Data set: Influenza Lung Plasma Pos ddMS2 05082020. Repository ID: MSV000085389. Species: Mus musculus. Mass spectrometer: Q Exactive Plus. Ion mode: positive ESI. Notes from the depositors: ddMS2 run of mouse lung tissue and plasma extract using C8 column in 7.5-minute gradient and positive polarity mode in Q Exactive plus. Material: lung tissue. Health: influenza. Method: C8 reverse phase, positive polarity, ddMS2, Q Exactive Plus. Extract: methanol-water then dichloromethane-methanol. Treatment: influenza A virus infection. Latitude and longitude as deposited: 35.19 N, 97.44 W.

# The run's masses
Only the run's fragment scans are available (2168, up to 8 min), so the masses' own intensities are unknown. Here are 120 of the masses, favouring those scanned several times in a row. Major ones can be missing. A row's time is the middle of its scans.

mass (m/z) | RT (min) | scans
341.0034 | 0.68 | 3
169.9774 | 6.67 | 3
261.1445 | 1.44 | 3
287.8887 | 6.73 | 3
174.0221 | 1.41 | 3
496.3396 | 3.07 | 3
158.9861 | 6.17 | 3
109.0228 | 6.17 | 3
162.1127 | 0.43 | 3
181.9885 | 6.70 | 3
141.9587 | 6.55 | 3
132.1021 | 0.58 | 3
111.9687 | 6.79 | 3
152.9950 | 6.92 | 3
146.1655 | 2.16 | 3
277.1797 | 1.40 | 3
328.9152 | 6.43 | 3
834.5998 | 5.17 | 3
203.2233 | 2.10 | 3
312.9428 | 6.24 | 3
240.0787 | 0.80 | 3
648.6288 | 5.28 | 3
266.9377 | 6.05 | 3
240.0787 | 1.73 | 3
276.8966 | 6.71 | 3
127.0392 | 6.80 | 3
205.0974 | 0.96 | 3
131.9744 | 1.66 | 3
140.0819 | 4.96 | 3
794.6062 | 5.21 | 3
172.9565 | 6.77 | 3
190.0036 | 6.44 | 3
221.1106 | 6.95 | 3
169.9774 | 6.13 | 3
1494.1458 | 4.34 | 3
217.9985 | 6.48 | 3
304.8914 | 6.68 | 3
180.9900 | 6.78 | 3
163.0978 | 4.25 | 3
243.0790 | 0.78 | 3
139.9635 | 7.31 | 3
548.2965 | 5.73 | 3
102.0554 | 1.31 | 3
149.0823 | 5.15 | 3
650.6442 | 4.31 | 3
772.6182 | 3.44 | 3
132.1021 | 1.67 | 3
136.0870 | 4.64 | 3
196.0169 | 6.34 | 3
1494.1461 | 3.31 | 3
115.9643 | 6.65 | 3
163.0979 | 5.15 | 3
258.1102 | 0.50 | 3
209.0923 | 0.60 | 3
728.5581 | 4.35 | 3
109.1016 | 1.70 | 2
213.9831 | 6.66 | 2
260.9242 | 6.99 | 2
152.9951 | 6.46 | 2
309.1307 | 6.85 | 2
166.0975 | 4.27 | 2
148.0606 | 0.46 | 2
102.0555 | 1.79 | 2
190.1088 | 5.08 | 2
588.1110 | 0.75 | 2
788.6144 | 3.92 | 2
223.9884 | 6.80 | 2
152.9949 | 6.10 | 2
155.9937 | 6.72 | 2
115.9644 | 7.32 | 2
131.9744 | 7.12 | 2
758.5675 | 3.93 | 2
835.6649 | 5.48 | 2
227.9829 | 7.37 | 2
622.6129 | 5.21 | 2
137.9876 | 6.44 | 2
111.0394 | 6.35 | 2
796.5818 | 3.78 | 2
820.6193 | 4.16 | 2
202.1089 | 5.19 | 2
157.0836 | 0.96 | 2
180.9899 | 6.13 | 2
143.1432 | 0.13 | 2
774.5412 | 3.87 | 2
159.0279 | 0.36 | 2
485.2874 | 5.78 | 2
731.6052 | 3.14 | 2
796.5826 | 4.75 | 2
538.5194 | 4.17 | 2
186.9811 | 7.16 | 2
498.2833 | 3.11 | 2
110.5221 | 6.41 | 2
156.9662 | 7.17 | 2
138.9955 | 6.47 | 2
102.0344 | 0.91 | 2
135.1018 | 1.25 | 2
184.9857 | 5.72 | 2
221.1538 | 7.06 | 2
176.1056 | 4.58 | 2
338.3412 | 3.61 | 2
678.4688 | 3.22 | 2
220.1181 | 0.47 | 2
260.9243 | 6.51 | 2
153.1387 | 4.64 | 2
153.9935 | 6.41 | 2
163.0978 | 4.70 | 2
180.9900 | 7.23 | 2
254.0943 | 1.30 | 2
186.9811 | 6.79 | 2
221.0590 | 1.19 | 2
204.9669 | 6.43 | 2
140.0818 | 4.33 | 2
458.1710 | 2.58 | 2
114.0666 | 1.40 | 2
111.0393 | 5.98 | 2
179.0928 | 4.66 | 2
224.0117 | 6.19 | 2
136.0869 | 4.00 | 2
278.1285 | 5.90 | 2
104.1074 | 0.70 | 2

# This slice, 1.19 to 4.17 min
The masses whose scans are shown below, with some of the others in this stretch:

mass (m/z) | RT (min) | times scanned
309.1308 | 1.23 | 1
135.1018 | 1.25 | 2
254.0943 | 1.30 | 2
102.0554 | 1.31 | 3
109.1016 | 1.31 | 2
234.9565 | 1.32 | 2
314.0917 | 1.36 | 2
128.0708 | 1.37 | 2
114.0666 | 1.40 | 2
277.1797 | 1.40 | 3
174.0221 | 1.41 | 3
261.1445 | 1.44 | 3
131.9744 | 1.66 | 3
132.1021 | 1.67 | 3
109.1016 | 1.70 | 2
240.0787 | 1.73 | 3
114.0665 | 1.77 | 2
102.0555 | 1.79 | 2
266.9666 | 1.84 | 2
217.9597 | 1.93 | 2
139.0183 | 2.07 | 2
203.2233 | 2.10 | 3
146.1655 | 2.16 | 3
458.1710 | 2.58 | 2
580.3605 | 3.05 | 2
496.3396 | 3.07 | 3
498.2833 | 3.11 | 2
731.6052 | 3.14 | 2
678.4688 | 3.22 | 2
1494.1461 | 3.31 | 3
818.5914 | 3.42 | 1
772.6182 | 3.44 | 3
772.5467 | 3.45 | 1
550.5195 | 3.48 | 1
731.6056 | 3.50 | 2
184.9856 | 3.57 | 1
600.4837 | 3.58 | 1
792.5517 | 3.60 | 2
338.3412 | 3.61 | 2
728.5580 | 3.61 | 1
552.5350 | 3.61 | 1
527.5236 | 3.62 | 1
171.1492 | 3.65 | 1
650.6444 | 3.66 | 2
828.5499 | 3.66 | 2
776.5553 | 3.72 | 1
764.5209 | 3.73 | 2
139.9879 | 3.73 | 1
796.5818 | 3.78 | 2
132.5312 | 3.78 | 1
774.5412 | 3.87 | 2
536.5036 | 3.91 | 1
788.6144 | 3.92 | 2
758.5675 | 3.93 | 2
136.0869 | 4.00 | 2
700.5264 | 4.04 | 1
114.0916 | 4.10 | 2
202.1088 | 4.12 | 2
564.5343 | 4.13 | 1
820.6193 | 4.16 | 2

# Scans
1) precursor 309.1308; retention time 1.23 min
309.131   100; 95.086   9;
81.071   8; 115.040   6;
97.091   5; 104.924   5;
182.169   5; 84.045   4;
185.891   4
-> Tentative composition C14H22NaO6+. This scan alone may not settle the call. Estimated probability 0.82.
Fragment ions: 81.071 = C6H9+; 95.086 = C7H11+; 115.040 = C5H7O3+; 309.131 = precursor

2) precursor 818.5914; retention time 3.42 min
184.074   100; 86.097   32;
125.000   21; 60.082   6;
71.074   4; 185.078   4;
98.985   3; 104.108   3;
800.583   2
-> Tentatively the lipid PC 36:2;O2 (C44H84NO10P, [M+H]+). Estimated probability 0.68.
Fragment ions: 60.082 = C3H10N+; 86.097 = C5H12N+; 125.000 = C2H6O4P+; 184.074 = C5H15NO4P+

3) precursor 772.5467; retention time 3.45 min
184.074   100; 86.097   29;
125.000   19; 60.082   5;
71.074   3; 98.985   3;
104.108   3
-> Likely the lipid PC 34:3;O (C42H78NO9P, [M+H]+). Estimated probability 0.87.
Fragment ions: 60.082 = C3H10N+; 86.097 = C5H12N+; 125.000 = C2H6O4P+; 184.074 = C5H15NO4P+

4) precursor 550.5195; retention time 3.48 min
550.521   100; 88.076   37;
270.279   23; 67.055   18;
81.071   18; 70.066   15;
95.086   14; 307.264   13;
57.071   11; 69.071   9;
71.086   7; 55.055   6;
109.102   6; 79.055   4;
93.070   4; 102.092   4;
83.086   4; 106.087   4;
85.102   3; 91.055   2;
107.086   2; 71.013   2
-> Small ions: 109.102 C8H13+, 107.086 C8H11+, 106.087 C4H12NO2+, 102.092 C5H12NO+, 95.086 C7H11+, 93.070 C7H9+, 91.055 C7H7+, 88.076 C4H10NO+, 85.102 C6H13+, 83.086 C6H11+, 81.071 C6H9+, 79.055 C6H7+, 71.086 C5H11+, 70.066 C4H8N+, 69.071 C5H9+, 67.055 C5H7+, 57.071 C4H9+, 55.055 C4H7+. Commonly read as 70.066 (proline immonium), though other structures fit.

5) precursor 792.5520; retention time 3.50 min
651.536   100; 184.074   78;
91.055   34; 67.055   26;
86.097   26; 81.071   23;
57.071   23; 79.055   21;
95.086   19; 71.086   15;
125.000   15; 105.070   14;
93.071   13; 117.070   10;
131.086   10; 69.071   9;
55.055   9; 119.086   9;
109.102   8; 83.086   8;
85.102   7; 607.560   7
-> Tentative composition C45H79NO8P+. Estimated probability 0.85. Likely class: Glycerophospholipids.
Fragment ions: 55.055 = C4H7+; 57.071 = C4H9+; 67.055 = C5H7+; 69.071 = C5H9+; 71.086 = C5H11+; 79.055 = C6H7+; 81.071 = C6H9+; 83.086 = C6H11+; 85.102 = C6H13+; 86.097 = C5H12N+; 91.055 = C7H7+; 93.071 = C7H9+; 95.086 = C7H11+; 105.070 = C8H9+; 109.102 = C8H13+; 117.070 = C9H9+; 119.086 = C9H11+; 125.000 = C2H6O4P+; 131.086 = C10H11+; 184.074 = C5H15NO4P+

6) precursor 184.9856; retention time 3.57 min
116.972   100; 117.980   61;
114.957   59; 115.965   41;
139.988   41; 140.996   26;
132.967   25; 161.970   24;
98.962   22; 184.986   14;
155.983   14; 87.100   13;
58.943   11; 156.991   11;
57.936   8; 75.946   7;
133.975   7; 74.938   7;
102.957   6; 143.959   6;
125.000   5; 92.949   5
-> Likely inorganic or metal-containing ion. Estimated probability 0.80.

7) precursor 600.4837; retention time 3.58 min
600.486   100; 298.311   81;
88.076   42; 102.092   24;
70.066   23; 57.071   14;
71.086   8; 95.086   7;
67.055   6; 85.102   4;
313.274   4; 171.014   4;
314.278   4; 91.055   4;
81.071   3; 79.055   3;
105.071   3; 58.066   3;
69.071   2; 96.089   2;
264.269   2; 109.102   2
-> Formula candidates: C34H66NO7+ 0.86. Assuming C34H66NO7+: fragments: 298.311 C19H40NO+, 102.092 C5H12NO+, 95.086 C7H11+, 91.055 C7H7+, 88.076 C4H10NO+, 85.102 C6H13+, 81.071 C6H9+, 71.086 C5H11+, 70.066 C4H8N+, 67.055 C5H7+, 57.071 C4H9+.

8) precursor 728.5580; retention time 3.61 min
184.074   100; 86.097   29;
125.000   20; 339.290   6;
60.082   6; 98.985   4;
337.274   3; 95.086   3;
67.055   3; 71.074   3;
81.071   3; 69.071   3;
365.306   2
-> Tentative composition C41H79NO7P+. Estimated probability 0.84.
Fragment ions: 60.082 = C3H10N+; 86.097 = C5H12N+; 125.000 = C2H6O4P+; 184.074 = C5H15NO4P+; 339.290 = C21H39O3+

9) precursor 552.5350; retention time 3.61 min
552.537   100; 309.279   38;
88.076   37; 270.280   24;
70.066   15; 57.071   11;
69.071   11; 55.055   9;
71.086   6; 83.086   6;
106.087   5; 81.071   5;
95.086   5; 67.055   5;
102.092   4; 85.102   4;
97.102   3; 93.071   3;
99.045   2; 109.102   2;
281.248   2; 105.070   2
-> Tentative composition C35H70NO3+. Estimated probability 0.80.
Fragment ions: 55.055 = C4H7+; 57.071 = C4H9+; 67.055 = C5H7+; 69.071 = C5H9+; 70.066 = C4H8N+; 71.086 = C5H11+; 81.071 = C6H9+; 83.086 = C6H11+; 85.102 = C6H13+; 88.076 = C4H10NO+; 93.071 = C7H9+; 95.086 = C7H11+; 97.102 = C7H13+; 99.045 = C5H7O2+; 102.092 = C5H12NO+; 105.070 = C8H9+; 106.087 = C4H12NO2+; 109.102 = C8H13+; 270.280 = C17H36NO+; 281.248 = C18H33O2+; 309.279 = C20H37O2+; 552.537 = precursor

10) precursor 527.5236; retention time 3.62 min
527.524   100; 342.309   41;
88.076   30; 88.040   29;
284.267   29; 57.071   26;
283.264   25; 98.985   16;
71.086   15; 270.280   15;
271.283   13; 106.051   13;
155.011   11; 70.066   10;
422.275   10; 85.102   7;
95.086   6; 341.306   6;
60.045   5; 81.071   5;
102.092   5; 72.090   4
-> Small ions: 106.051 C3H8NO3+, 102.092 C5H12NO+, 95.086 C7H11+, 88.076 C4H10NO+, 88.040 C3H6NO2+, 85.102 C6H13+, 81.071 C6H9+, 71.086 C5H11+, 70.066 C4H8N+, 60.045 C2H6NO+, 57.071 C4H9+. Commonly read as 70.066 (proline immonium), though other structures fit.

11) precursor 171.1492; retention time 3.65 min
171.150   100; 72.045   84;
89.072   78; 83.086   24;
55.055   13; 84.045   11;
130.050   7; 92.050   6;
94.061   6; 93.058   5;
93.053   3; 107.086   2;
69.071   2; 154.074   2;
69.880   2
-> Ion C9H19N2O+, likely [M+H]+ of C9H18N2O; structure open. Estimated probability 0.88.
Fragment ions: 55.055 = C4H7+; 72.045 = C3H6NO+; 83.086 = C6H11+; 84.045 = C4H6NO+; 89.072 = C3H9N2O+; 92.050 = C6H6N+; 171.150 = precursor
Structure candidates for C9H18N2O [M+H]+, most likely first: 3-Cyclohexyl-1,1-dimethylurea, CN(C)C(=O)NC1CCCCC1 0.27; something else 0.73

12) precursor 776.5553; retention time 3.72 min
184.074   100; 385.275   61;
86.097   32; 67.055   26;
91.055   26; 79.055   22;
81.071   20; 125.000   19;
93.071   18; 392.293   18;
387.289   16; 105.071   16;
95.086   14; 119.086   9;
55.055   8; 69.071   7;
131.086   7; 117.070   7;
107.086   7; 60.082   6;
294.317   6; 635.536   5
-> Tentative composition C45H79NO7P+. Estimated probability 0.85. Likely class: Glycerophospholipids.
Fragment ions: 55.055 = C4H7+; 60.082 = C3H10N+; 67.055 = C5H7+; 69.071 = C5H9+; 79.055 = C6H7+; 81.071 = C6H9+; 86.097 = C5H12N+; 91.055 = C7H7+; 93.071 = C7H9+; 95.086 = C7H11+; 105.071 = C8H9+; 107.086 = C8H11+; 117.070 = C9H9+; 119.086 = C9H11+; 125.000 = C2H6O4P+; 131.086 = C10H11+; 184.074 = C5H15NO4P+; 294.317 = C20H40N+; 392.293 = C20H43NO4P+

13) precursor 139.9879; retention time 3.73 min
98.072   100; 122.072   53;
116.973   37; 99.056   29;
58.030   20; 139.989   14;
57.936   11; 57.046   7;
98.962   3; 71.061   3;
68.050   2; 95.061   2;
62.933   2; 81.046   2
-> No annotation.

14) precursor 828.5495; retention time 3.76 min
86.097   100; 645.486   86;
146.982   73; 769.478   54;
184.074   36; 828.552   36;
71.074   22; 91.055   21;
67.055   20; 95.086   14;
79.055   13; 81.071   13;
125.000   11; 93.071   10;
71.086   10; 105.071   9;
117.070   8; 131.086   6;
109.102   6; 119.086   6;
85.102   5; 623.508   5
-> Ion C46H80NNaO8P+, likely [M+Na]+ of C46H80NO8P; structure open. Estimated probability 0.84.
Fragment ions: 67.055 = C5H7+; 71.086 = C5H11+; 79.055 = C6H7+; 81.071 = C6H9+; 85.102 = C6H13+; 86.097 = C5H12N+; 91.055 = C7H7+; 93.071 = C7H9+; 95.086 = C7H11+; 105.071 = C8H9+; 109.102 = C8H13+; 117.070 = C9H9+; 119.086 = C9H11+; 131.086 = C10H11+; 146.982 = C2H5NaO4P+; 623.508 = C41H67O4+; 828.552 = precursor

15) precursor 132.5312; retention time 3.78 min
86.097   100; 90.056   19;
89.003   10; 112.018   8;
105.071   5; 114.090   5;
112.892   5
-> No confident match or formula.

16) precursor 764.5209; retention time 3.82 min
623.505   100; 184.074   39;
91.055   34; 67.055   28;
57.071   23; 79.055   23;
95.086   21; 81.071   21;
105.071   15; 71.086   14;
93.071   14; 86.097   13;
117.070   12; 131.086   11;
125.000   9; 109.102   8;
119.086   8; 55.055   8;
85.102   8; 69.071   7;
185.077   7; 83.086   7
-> Composition C43H75NO8P+; not identified further. Estimated probability 1.00. Likely class: Glycerophospholipids.
Fragment ions: 55.055 = C4H7+; 57.071 = C4H9+; 67.055 = C5H7+; 69.071 = C5H9+; 71.086 = C5H11+; 79.055 = C6H7+; 81.071 = C6H9+; 83.086 = C6H11+; 85.102 = C6H13+; 86.097 = C5H12N+; 91.055 = C7H7+; 93.071 = C7H9+; 95.086 = C7H11+; 105.071 = C8H9+; 109.102 = C8H13+; 117.070 = C9H9+; 119.086 = C9H11+; 125.000 = C2H6O4P+; 131.086 = C10H11+; 184.074 = C5H15NO4P+

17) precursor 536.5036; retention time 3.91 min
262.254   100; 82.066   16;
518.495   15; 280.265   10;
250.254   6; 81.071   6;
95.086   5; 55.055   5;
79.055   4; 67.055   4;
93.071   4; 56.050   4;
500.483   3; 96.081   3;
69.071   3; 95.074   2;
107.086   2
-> Tentatively the lipid Cer 34:2;O2 (C34H65NO3, [M+H]+). Estimated probability 0.52.
Fragment ions: 55.055 = C4H7+; 67.055 = C5H7+; 79.055 = C6H7+; 81.071 = C6H9+; 82.066 = C5H8N+; 95.086 = C7H11+; 250.254 = C17H32N+; 262.254 = C18H32N+; 280.265 = C18H34NO+; 518.495 = C34H64NO2+

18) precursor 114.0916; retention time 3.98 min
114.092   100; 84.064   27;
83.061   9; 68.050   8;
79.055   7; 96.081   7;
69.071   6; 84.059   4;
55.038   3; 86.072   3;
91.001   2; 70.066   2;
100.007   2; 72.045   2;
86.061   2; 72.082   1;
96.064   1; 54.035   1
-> Composition C6H12NO+; not identified further.

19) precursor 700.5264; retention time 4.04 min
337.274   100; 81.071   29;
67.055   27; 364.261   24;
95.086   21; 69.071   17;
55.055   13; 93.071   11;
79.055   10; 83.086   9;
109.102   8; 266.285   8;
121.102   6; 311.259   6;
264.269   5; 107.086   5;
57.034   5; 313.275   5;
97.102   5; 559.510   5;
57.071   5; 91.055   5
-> Composition C39H75NO7P+; not identified further. Estimated probability 1.00.
Fragment ions: 55.055 = C4H7+; 57.034 = C3H5O+; 57.071 = C4H9+; 67.055 = C5H7+; 69.071 = C5H9+; 79.055 = C6H7+; 81.071 = C6H9+; 83.086 = C6H11+; 91.055 = C7H7+; 93.071 = C7H9+; 95.086 = C7H11+; 97.102 = C7H13+; 107.086 = C8H11+; 109.102 = C8H13+; 121.102 = C9H13+; 266.285 = C18H36N+; 311.259 = C19H35O3+; 313.275 = C19H37O3+; 364.261 = C22H36O4+•; 559.510 = C37H67O3+

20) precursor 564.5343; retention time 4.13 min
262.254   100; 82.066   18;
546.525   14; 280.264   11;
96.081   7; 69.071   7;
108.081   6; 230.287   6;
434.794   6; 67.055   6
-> Tentatively the lipid Cer 36:2;O2 (C36H69NO3, [M+H]+). Estimated probability 0.64.
Fragment ions: 67.055 = C5H7+; 69.071 = C5H9+; 82.066 = C5H8N+; 96.081 = C6H10N+; 108.081 = C7H10N+; 262.254 = C18H32N+; 280.264 = C18H34NO+; 546.525 = C36H68NO2+

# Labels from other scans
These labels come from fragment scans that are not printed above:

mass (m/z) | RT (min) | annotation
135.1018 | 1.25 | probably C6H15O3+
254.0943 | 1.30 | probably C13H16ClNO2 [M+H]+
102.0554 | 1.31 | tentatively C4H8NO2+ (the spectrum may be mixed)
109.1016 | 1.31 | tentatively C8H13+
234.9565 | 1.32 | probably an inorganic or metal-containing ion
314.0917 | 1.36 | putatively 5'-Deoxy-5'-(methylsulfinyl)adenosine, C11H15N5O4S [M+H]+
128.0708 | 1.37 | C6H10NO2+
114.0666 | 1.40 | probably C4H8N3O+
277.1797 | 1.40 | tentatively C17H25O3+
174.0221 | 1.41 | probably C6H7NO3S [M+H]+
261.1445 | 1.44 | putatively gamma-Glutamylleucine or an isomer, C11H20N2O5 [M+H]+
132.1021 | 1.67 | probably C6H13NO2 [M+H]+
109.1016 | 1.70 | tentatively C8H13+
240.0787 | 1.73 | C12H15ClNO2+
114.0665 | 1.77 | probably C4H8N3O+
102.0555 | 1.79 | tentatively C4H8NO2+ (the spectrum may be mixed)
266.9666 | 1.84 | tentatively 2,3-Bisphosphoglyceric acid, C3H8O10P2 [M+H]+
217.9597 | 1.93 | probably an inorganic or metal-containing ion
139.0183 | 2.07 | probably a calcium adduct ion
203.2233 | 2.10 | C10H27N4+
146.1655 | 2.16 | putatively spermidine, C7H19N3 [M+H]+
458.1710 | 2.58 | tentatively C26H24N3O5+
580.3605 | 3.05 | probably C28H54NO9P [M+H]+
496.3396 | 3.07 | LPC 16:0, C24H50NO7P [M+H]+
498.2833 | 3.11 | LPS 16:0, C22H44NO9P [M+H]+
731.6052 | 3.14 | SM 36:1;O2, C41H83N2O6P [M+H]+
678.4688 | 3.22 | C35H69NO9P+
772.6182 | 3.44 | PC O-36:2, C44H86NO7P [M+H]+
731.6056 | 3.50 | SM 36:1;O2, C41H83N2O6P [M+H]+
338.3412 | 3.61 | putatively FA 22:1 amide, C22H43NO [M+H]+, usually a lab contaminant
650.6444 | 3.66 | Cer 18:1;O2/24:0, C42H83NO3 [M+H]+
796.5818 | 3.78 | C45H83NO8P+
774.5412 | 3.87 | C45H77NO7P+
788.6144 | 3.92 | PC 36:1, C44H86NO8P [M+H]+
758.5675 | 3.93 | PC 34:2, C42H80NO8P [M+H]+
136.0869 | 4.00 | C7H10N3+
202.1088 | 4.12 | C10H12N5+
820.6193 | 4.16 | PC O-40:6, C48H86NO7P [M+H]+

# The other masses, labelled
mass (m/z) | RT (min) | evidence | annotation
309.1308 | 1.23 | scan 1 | tentatively C14H22NaO6+
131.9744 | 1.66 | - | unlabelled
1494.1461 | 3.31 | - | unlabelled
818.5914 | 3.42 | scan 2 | tentatively PC 36:2;O2, C44H84NO10P [M+H]+
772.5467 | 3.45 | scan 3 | likely PC 34:3;O, C42H78NO9P [M+H]+
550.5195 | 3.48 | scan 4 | unlabelled
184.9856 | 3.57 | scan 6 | probably an inorganic or metal-containing ion
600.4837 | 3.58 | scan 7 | unlabelled
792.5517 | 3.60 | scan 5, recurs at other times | tentatively C45H79NO8P+ (perhaps background, or a peak's tail)
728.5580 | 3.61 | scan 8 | tentatively C41H79NO7P+
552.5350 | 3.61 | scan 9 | tentatively C35H70NO3+
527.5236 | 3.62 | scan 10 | unlabelled
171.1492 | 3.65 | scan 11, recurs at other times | probably C9H18N2O [M+H]+ (perhaps background, or a peak's tail)
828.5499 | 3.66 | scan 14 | probably C46H80NO8P [M+Na]+
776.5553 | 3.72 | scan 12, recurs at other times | tentatively C45H79NO7P+ (perhaps background, or a peak's tail)
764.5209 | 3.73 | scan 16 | C43H75NO8P+
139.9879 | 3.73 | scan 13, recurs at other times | unlabelled (perhaps background, or a peak's tail)
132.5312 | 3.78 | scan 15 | unlabelled
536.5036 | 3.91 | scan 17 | tentatively Cer 34:2;O2, C34H65NO3 [M+H]+
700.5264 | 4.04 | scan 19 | C39H75NO7P+
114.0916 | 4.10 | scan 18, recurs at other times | probably C6H12NO+ (perhaps background, or a peak's tail)
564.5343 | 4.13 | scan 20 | tentatively Cer 36:2;O2, C36H69NO3 [M+H]+